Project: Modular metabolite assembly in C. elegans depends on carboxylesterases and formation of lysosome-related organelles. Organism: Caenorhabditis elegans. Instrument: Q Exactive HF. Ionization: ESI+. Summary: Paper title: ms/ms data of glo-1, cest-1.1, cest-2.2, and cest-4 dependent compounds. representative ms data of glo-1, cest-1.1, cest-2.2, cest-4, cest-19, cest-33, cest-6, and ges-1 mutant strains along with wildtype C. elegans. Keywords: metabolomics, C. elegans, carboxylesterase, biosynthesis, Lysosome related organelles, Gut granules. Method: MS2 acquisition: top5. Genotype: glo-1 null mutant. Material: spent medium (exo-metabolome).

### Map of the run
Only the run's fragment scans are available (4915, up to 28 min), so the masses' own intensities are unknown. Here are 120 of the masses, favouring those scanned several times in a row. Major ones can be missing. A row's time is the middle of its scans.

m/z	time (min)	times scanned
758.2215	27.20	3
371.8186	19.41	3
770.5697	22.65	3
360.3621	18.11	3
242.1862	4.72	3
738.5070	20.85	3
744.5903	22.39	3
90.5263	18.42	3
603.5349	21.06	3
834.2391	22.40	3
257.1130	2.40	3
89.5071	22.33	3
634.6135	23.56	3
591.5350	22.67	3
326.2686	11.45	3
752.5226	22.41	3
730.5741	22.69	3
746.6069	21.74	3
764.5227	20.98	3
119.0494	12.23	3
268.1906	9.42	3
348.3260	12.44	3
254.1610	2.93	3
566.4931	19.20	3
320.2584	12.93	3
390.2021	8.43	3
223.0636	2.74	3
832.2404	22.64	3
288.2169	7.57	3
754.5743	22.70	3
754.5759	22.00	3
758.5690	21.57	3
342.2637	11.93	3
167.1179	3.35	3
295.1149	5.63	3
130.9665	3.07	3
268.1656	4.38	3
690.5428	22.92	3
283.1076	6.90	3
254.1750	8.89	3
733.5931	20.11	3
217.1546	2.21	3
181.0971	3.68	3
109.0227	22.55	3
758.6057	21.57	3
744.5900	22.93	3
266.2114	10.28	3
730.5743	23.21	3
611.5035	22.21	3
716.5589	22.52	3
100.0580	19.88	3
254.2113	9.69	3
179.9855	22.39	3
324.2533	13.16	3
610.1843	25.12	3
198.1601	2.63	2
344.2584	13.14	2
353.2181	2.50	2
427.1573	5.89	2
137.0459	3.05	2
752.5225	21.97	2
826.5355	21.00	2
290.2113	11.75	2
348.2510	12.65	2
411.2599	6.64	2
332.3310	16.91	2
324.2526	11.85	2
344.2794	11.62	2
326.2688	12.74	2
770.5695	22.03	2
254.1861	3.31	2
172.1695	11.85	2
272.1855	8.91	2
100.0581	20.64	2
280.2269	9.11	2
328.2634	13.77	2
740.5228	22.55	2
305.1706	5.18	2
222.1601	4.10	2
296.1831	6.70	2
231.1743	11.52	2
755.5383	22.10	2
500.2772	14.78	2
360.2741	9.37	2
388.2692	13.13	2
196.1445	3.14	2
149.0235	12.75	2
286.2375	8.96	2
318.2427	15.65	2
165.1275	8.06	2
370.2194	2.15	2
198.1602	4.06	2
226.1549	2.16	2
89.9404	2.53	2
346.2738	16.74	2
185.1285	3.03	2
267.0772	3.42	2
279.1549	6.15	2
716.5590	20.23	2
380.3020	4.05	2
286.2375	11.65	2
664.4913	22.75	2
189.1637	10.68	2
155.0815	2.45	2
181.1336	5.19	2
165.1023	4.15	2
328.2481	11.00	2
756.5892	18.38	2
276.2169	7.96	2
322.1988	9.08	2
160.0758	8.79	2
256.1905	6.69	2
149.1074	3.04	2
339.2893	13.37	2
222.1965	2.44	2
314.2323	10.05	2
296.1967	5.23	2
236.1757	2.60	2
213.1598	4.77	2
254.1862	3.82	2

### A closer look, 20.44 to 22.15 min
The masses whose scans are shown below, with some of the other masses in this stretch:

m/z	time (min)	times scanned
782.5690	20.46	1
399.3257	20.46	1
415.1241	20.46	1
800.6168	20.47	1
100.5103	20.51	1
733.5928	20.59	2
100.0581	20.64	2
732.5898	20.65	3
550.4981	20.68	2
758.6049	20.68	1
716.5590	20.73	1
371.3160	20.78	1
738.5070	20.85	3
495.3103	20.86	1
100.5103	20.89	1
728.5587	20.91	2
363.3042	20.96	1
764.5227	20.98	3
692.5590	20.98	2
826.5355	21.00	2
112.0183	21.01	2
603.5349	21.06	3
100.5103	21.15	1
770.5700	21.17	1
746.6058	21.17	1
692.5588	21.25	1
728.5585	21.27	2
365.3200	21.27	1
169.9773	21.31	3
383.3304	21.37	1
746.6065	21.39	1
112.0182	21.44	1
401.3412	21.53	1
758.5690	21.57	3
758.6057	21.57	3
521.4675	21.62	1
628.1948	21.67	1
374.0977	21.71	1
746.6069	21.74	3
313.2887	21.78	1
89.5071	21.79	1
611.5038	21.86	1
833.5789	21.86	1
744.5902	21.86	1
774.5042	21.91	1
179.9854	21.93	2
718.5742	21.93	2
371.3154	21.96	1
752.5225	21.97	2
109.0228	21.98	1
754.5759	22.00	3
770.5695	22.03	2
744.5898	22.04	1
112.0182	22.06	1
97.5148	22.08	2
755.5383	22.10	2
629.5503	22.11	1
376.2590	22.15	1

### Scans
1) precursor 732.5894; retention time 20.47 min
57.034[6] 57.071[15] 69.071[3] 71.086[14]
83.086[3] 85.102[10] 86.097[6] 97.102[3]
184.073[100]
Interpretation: ether phosphatidylcholine; PC O-33:1; C41H82NO7P; [M+H]+. Sum composition; the individual chains are not resolved.
Peak assignments:
m/z 57.034 C3H5O+
m/z 57.071 C4H9+
m/z 71.086 C5H11+
m/z 85.102 C6H13+
m/z 86.097 C5H12N+
m/z 184.073 C5H15NO4P+

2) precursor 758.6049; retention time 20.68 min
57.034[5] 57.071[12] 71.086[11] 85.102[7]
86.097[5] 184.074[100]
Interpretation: The ion is C43H85NO7P+. (p = 0.99). Class: Glycerophospholipids.
Peak assignments:
m/z 57.034 C3H5O+
m/z 57.071 C4H9+
m/z 71.086 C5H11+
m/z 85.102 C6H13+
m/z 86.097 C5H12N+
m/z 184.074 C5H15NO4P+

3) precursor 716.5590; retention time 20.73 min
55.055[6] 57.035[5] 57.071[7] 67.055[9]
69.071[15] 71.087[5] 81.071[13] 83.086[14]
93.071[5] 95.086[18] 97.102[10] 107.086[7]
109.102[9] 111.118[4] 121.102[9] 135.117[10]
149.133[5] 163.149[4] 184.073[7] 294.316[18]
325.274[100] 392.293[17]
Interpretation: The ion is C40H79NO7P+. (p = 0.99).
Peak assignments:
m/z 55.055 C4H7+
m/z 57.035 C3H5O+
m/z 57.071 C4H9+
m/z 67.055 C5H7+
m/z 69.071 C5H9+
m/z 71.087 C5H11+
m/z 81.071 C6H9+
m/z 83.086 C6H11+
m/z 93.071 C7H9+
m/z 95.086 C7H11+
m/z 97.102 C7H13+
m/z 107.086 C8H11+
m/z 109.102 C8H13+
m/z 111.118 C8H15+
m/z 121.102 C9H13+
m/z 135.117 C10H15+
m/z 149.133 C11H17+
m/z 163.149 C12H19+
m/z 184.073 C5H15NO4P+
m/z 294.316 C20H40N+
m/z 392.293 C20H43NO4P+

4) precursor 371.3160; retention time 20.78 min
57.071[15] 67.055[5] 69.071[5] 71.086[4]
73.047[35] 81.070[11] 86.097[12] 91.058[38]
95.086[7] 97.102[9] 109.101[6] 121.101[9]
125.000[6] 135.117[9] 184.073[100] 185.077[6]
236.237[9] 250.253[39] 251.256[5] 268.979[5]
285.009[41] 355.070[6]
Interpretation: By mass alone: 135.117 C10H15+, 121.101 C9H13+, 109.101 C8H13+, 97.102 C7H13+, 95.086 C7H11+, 86.097 C5H12N+, 81.070 C6H9+, 69.071 C5H9+.

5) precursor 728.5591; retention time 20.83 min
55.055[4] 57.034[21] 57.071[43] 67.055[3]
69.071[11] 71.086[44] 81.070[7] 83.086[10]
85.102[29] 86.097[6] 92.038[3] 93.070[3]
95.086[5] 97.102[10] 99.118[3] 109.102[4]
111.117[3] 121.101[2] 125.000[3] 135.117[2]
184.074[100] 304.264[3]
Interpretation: Ion formula probably C41H79NO7P+. (p = 0.74).
Peak assignments:
m/z 57.034 C3H5O+
m/z 57.071 C4H9+
m/z 69.071 C5H9+
m/z 71.086 C5H11+
m/z 81.070 C6H9+
m/z 83.086 C6H11+
m/z 85.102 C6H13+
m/z 86.097 C5H12N+
m/z 95.086 C7H11+
m/z 97.102 C7H13+
m/z 184.074 C5H15NO4P+

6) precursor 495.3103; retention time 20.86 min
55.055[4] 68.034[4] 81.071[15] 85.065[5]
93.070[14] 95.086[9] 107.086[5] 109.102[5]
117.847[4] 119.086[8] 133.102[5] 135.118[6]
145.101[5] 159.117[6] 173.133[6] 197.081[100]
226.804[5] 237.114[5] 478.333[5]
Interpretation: Candidate ion formulas, none certain: C31H43O5+ 0.81. Assuming C31H43O5+: peaks explained: 197.081 C10H13O4+, 173.133 C13H17+, 159.117 C12H15+, 135.118 C10H15+, 133.102 C10H13+, 119.086 C9H11+, 109.102 C8H13+, 107.086 C8H11+, 95.086 C7H11+, 93.070 C7H9+, 85.065 C5H9O+, 81.071 C6H9+, 55.055 C4H7+.

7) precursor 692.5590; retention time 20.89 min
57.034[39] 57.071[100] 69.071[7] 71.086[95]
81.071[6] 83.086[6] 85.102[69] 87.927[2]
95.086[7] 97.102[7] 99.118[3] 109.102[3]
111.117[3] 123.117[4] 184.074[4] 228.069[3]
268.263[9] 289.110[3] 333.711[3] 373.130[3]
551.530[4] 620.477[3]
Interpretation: The ion is C38H79NO7P+. (p = 0.99). Class: Glycerophospholipids.
Peak assignments:
m/z 57.034 C3H5O+
m/z 57.071 C4H9+
m/z 69.071 C5H9+
m/z 71.086 C5H11+
m/z 81.071 C6H9+
m/z 83.086 C6H11+
m/z 85.102 C6H13+
m/z 95.086 C7H11+
m/z 97.102 C7H13+
m/z 123.117 C9H15+
m/z 184.074 C5H15NO4P+

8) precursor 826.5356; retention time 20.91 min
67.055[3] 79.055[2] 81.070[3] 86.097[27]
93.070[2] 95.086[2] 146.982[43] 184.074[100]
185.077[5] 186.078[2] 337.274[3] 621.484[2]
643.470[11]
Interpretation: Ion formula probably C46H78NNaO8P+. (p = 0.84). Class: Glycerophospholipids.
Peak assignments:
m/z 86.097 C5H12N+
m/z 146.982 C2H5NaO4P+

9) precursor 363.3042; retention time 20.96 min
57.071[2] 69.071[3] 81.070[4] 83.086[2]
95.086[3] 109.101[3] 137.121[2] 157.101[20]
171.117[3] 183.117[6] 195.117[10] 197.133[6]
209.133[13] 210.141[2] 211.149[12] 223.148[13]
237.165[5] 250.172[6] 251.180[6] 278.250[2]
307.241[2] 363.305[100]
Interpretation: The ion is C27H39+. (p = 0.91).
Peak assignments:
m/z 57.071 C4H9+
m/z 69.071 C5H9+
m/z 81.070 C6H9+
m/z 83.086 C6H11+
m/z 95.086 C7H11+
m/z 109.101 C8H13+
m/z 157.101 C12H13+
m/z 171.117 C13H15+
m/z 183.117 C14H15+
m/z 195.117 C15H15+
m/z 197.133 C15H17+
m/z 209.133 C16H17+
m/z 210.141 C16H18+•
m/z 211.149 C16H19+
m/z 223.148 C17H19+
m/z 237.165 C18H21+
m/z 250.172 C19H22+•
m/z 251.180 C19H23+
m/z 363.305 C27H39+ precursor

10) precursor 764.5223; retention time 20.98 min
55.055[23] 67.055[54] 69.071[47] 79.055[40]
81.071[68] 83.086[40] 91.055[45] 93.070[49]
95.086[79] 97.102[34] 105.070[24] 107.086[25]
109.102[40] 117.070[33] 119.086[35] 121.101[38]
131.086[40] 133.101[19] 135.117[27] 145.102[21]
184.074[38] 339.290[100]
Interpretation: The ion is C43H75NO8P+. (p = 1.00). Class: Glycerophospholipids.
Peak assignments:
m/z 55.055 C4H7+
m/z 67.055 C5H7+
m/z 69.071 C5H9+
m/z 79.055 C6H7+
m/z 81.071 C6H9+
m/z 83.086 C6H11+
m/z 91.055 C7H7+
m/z 93.070 C7H9+
m/z 95.086 C7H11+
m/z 97.102 C7H13+
m/z 105.070 C8H9+
m/z 107.086 C8H11+
m/z 109.102 C8H13+
m/z 117.070 C9H9+
m/z 119.086 C9H11+
m/z 121.101 C9H13+
m/z 131.086 C10H11+
m/z 133.101 C10H13+
m/z 135.117 C10H15+
m/z 145.102 C11H13+
m/z 184.074 C5H15NO4P+
m/z 339.290 C21H39O3+

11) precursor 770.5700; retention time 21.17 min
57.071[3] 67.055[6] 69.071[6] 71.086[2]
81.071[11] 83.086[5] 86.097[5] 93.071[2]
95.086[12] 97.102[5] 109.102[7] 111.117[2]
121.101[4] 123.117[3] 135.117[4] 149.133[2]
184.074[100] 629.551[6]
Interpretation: Ion formula probably C43H81NO8P+. Another ion of the same compound would help confirm this. (p = 0.87).
Peak assignments:
m/z 67.055 C5H7+
m/z 69.071 C5H9+
m/z 81.071 C6H9+
m/z 83.086 C6H11+
m/z 86.097 C5H12N+
m/z 95.086 C7H11+
m/z 97.102 C7H13+
m/z 109.102 C8H13+
m/z 121.101 C9H13+
m/z 184.074 C5H15NO4P+

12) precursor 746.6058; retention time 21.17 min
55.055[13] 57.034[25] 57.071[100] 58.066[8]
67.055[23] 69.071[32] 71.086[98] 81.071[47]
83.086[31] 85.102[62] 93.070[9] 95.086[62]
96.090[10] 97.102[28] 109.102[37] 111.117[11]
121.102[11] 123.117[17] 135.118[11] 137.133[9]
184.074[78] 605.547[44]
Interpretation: Lipid: PC O-34:1 (C42H84NO7P, [M+H]+).
Peak assignments:
m/z 55.055 C4H7+
m/z 57.034 C3H5O+
m/z 57.071 C4H9+
m/z 58.066 C3H8N+
m/z 67.055 C5H7+
m/z 69.071 C5H9+
m/z 71.086 C5H11+
m/z 81.071 C6H9+
m/z 83.086 C6H11+
m/z 85.102 C6H13+
m/z 93.070 C7H9+
m/z 95.086 C7H11+
m/z 97.102 C7H13+
m/z 109.102 C8H13+
m/z 111.117 C8H15+
m/z 121.102 C9H13+
m/z 123.117 C9H15+
m/z 135.118 C10H15+
m/z 137.133 C10H17+
m/z 184.074 C5H15NO4P+

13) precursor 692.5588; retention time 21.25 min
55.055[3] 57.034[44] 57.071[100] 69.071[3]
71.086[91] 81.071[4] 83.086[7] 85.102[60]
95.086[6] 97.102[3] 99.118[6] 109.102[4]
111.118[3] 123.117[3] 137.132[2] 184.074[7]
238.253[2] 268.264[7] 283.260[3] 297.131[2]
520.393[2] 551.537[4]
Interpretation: The ion is C38H79NO7P+. (p = 0.99). Class: Glycerophospholipids.
Peak assignments:
m/z 57.034 C3H5O+
m/z 57.071 C4H9+
m/z 71.086 C5H11+
m/z 83.086 C6H11+
m/z 85.102 C6H13+
m/z 95.086 C7H11+
m/z 99.118 C7H15+
m/z 184.074 C5H15NO4P+
m/z 268.264 C17H34NO+

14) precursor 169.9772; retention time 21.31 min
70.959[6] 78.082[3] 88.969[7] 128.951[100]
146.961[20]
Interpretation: Reads as inorganic or metal-containing ion. (p = 0.80)

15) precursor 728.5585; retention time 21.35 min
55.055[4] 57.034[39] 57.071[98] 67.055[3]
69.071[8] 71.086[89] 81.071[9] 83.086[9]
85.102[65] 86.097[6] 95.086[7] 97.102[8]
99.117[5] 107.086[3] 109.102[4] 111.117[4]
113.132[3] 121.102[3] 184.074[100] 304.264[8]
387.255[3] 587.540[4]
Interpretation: Ion formula probably C41H79NO7P+. (p = 0.74).
Peak assignments:
m/z 55.055 C4H7+
m/z 57.034 C3H5O+
m/z 57.071 C4H9+
m/z 69.071 C5H9+
m/z 71.086 C5H11+
m/z 81.071 C6H9+
m/z 83.086 C6H11+
m/z 85.102 C6H13+
m/z 86.097 C5H12N+
m/z 95.086 C7H11+
m/z 97.102 C7H13+
m/z 99.117 C7H15+
m/z 184.074 C5H15NO4P+
m/z 304.264 C20H34NO+

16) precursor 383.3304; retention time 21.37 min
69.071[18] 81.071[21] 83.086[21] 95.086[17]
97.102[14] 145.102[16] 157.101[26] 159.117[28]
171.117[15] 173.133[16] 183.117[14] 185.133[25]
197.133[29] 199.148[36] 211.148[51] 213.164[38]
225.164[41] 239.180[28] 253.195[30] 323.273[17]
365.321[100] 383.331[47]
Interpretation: The ion is C27H43O+. (p = 1.00). Class: Steroids and steroid derivatives.
Peak assignments:
m/z 69.071 C5H9+
m/z 81.071 C6H9+
m/z 83.086 C6H11+
m/z 95.086 C7H11+
m/z 97.102 C7H13+
m/z 145.102 C11H13+
m/z 157.101 C12H13+
m/z 159.117 C12H15+
m/z 171.117 C13H15+
m/z 173.133 C13H17+
m/z 183.117 C14H15+
m/z 185.133 C14H17+
m/z 197.133 C15H17+
m/z 199.148 C15H19+
m/z 211.148 C16H19+
m/z 213.164 C16H21+
m/z 225.164 C17H21+
m/z 239.180 C18H23+
m/z 365.321 C27H41+
m/z 383.331 C27H43O+ precursor
Chance of each structure:
CC(C)CCCC(C)C1CC=C2C3=C(CCC21C)C1(C)CCC(O)CC1=CC3 as [M+H]+ (8%)
CC(C)CCCC(C)C1CCC2C3C(O)C=C4CC(O)CCC4(C)C3CC(O)C12C as [M+H-2H2O]+ (6%)
none of these (86%)

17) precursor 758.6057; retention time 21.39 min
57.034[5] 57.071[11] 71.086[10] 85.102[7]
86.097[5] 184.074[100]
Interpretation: The ion is C43H85NO7P+. (p = 0.99). Class: Glycerophospholipids.
Peak assignments:
m/z 57.034 C3H5O+
m/z 57.071 C4H9+
m/z 71.086 C5H11+
m/z 85.102 C6H13+
m/z 86.097 C5H12N+
m/z 184.074 C5H15NO4P+

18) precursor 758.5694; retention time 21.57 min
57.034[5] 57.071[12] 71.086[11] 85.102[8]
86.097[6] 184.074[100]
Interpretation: Lipid: PC 34:2 (C42H80NO8P, [M+H]+).
Peak assignments:
m/z 57.034 C3H5O+
m/z 57.071 C4H9+
m/z 71.086 C5H11+
m/z 85.102 C6H13+
m/z 86.097 C5H12N+
m/z 184.074 C5H15NO4P+

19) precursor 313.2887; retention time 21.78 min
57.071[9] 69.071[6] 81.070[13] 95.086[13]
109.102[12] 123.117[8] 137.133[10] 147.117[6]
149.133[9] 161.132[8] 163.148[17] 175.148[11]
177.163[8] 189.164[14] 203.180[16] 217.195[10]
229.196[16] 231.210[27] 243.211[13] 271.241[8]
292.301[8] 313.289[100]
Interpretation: Ion formula probably C23H37+. (p = 0.73).
Peak assignments:
m/z 57.071 C4H9+
m/z 69.071 C5H9+
m/z 81.070 C6H9+
m/z 95.086 C7H11+
m/z 109.102 C8H13+
m/z 123.117 C9H15+
m/z 137.133 C10H17+
m/z 147.117 C11H15+
m/z 149.133 C11H17+
m/z 163.148 C12H19+
m/z 175.148 C13H19+
m/z 189.164 C14H21+
m/z 203.180 C15H23+
m/z 217.195 C16H25+
m/z 229.196 C17H25+
m/z 243.211 C18H27+
m/z 313.289 C23H37+ precursor

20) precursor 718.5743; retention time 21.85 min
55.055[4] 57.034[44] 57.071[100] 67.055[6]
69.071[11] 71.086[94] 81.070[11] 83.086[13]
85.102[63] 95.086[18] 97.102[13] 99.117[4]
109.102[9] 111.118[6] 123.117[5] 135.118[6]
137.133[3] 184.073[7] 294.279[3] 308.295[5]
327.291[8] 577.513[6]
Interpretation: Ion formula probably C40H81NO7P+. (p = 0.80). Class: Glycerophospholipids.
Peak assignments:
m/z 57.034 C3H5O+
m/z 57.071 C4H9+
m/z 67.055 C5H7+
m/z 69.071 C5H9+
m/z 71.086 C5H11+
m/z 81.070 C6H9+
m/z 83.086 C6H11+
m/z 85.102 C6H13+
m/z 95.086 C7H11+
m/z 97.102 C7H13+
m/z 99.117 C7H15+
m/z 109.102 C8H13+
m/z 111.118 C8H15+
m/z 123.117 C9H15+
m/z 135.118 C10H15+
m/z 327.291 C20H39O3+

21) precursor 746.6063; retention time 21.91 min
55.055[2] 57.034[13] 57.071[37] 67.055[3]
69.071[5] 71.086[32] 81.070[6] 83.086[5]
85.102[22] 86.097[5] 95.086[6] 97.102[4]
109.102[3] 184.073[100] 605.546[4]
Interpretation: Lipid: PC O-34:1 (C42H84NO7P, [M+H]+). Only the total of carbons and double bonds is known.
Peak assignments:
m/z 57.034 C3H5O+
m/z 57.071 C4H9+
m/z 69.071 C5H9+
m/z 71.086 C5H11+
m/z 81.070 C6H9+
m/z 83.086 C6H11+
m/z 85.102 C6H13+
m/z 86.097 C5H12N+
m/z 95.086 C7H11+
m/z 97.102 C7H13+
m/z 184.073 C5H15NO4P+

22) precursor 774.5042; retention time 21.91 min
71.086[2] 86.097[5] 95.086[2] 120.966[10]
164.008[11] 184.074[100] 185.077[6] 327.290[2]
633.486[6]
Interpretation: The ion is C44H73NO8P+. (p = 0.99). Class: Glycerophospholipids.
Peak assignments:
m/z 86.097 C5H12N+
m/z 184.074 C5H15NO4P+

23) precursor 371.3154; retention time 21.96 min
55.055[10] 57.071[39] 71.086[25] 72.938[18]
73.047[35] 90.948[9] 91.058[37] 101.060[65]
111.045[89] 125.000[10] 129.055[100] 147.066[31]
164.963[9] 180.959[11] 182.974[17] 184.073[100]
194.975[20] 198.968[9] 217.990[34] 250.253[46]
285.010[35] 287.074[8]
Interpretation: By mass alone: 147.066 C6H11O4+, 129.055 C6H9O3+, 111.045 C6H7O2+, 101.060 C5H9O2+, 71.086 C5H11+.

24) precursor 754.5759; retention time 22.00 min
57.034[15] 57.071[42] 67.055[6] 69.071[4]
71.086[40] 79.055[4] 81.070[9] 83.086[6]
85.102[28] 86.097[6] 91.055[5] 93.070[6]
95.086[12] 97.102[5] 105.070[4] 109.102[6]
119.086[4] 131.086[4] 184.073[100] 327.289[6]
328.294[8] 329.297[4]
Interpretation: Formula only (level 4): ion C43H81NO7P+; adduct uncertain.
Peak assignments:
m/z 57.034 C3H5O+
m/z 57.071 C4H9+
m/z 67.055 C5H7+
m/z 71.086 C5H11+
m/z 81.070 C6H9+
m/z 83.086 C6H11+
m/z 85.102 C6H13+
m/z 86.097 C5H12N+
m/z 91.055 C7H7+
m/z 93.070 C7H9+
m/z 95.086 C7H11+
m/z 97.102 C7H13+
m/z 109.102 C8H13+
m/z 184.073 C5H15NO4P+

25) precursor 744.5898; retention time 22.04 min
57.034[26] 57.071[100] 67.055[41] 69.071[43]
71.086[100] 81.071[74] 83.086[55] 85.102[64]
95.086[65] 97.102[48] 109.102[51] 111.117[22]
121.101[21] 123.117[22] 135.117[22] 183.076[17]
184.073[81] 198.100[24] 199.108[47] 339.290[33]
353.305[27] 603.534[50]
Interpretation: Level 3: PC O-34:2 | C42H82NO7P | [M+H]+. Sum composition; the individual chains are not resolved.
Peak assignments:
m/z 57.034 C3H5O+
m/z 57.071 C4H9+
m/z 67.055 C5H7+
m/z 69.071 C5H9+
m/z 71.086 C5H11+
m/z 81.071 C6H9+
m/z 83.086 C6H11+
m/z 85.102 C6H13+
m/z 95.086 C7H11+
m/z 97.102 C7H13+
m/z 109.102 C8H13+
m/z 111.117 C8H15+
m/z 121.101 C9H13+
m/z 123.117 C9H15+
m/z 135.117 C10H15+

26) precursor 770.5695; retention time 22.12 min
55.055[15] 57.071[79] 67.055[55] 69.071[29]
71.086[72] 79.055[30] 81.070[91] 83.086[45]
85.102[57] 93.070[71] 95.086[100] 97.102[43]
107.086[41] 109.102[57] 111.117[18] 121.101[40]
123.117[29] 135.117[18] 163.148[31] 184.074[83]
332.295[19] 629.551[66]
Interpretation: The ion is C43H81NO8P+. (p = 1.00). Class: Glycerophospholipids.
Peak assignments:
m/z 55.055 C4H7+
m/z 57.071 C4H9+
m/z 67.055 C5H7+
m/z 69.071 C5H9+
m/z 71.086 C5H11+
m/z 79.055 C6H7+
m/z 81.070 C6H9+
m/z 83.086 C6H11+
m/z 85.102 C6H13+
m/z 93.070 C7H9+
m/z 95.086 C7H11+
m/z 97.102 C7H13+
m/z 107.086 C8H11+
m/z 109.102 C8H13+
m/z 111.117 C8H15+
m/z 121.101 C9H13+
m/z 123.117 C9H15+
m/z 135.117 C10H15+
m/z 163.148 C12H19+
m/z 184.074 C5H15NO4P+
m/z 629.551 C41H73O4+

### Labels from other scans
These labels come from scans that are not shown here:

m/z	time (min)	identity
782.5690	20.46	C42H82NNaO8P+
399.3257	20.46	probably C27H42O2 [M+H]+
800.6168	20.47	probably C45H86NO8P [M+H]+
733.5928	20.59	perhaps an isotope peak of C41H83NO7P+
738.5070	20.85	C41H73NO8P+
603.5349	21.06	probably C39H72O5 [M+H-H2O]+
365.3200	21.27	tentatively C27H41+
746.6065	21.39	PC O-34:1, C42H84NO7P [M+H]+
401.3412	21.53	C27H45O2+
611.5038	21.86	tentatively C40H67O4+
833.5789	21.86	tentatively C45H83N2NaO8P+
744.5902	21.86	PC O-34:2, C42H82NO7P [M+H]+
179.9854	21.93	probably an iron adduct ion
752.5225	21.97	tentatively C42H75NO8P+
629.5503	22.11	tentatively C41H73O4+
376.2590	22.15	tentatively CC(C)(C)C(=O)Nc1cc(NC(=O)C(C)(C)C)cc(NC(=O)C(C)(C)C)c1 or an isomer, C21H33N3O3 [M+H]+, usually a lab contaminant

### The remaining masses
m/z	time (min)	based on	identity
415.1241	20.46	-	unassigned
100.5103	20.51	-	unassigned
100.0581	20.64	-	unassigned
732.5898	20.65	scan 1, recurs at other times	PC O-33:1, C41H82NO7P [M+H]+ (perhaps background, or a peak's tail)
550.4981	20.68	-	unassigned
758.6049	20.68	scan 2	C43H85NO7P+
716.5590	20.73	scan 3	C40H79NO7P+
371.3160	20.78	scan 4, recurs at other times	unassigned (perhaps background, or a peak's tail)
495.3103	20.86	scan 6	unassigned
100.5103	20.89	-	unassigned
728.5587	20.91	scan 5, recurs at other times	tentatively C41H79NO7P+ (perhaps background, or a peak's tail)
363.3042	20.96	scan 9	C27H39+
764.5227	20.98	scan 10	C43H75NO8P+
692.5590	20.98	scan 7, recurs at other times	C38H79NO7P+ (perhaps background, or a peak's tail)
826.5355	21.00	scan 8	tentatively C46H78NNaO8P+
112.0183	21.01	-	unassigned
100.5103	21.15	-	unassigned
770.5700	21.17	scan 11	tentatively C43H81NO8P+
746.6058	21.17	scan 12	PC O-34:1, C42H84NO7P [M+H]+
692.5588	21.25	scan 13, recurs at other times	C38H79NO7P+ (perhaps background, or a peak's tail)
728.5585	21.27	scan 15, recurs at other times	tentatively C41H79NO7P+ (perhaps background, or a peak's tail)
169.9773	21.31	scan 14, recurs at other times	probably an inorganic or metal-containing ion (perhaps background, or a peak's tail)
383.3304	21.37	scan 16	C27H43O+
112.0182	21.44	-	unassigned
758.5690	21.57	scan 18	PC 34:2, C42H80NO8P [M+H]+
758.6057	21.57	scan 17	C43H85NO7P+
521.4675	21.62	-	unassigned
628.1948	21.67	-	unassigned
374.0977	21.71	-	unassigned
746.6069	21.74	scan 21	PC O-34:1, C42H84NO7P [M+H]+
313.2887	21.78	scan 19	tentatively C23H37+
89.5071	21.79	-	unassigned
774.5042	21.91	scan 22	C44H73NO8P+
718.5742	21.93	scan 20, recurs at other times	tentatively C40H81NO7P+ (perhaps background, or a peak's tail)
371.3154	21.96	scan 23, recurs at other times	unassigned (perhaps background, or a peak's tail)
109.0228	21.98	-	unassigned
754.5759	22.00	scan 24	C43H81NO7P+
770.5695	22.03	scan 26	C43H81NO8P+
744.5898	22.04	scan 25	PC O-34:2, C42H82NO7P [M+H]+
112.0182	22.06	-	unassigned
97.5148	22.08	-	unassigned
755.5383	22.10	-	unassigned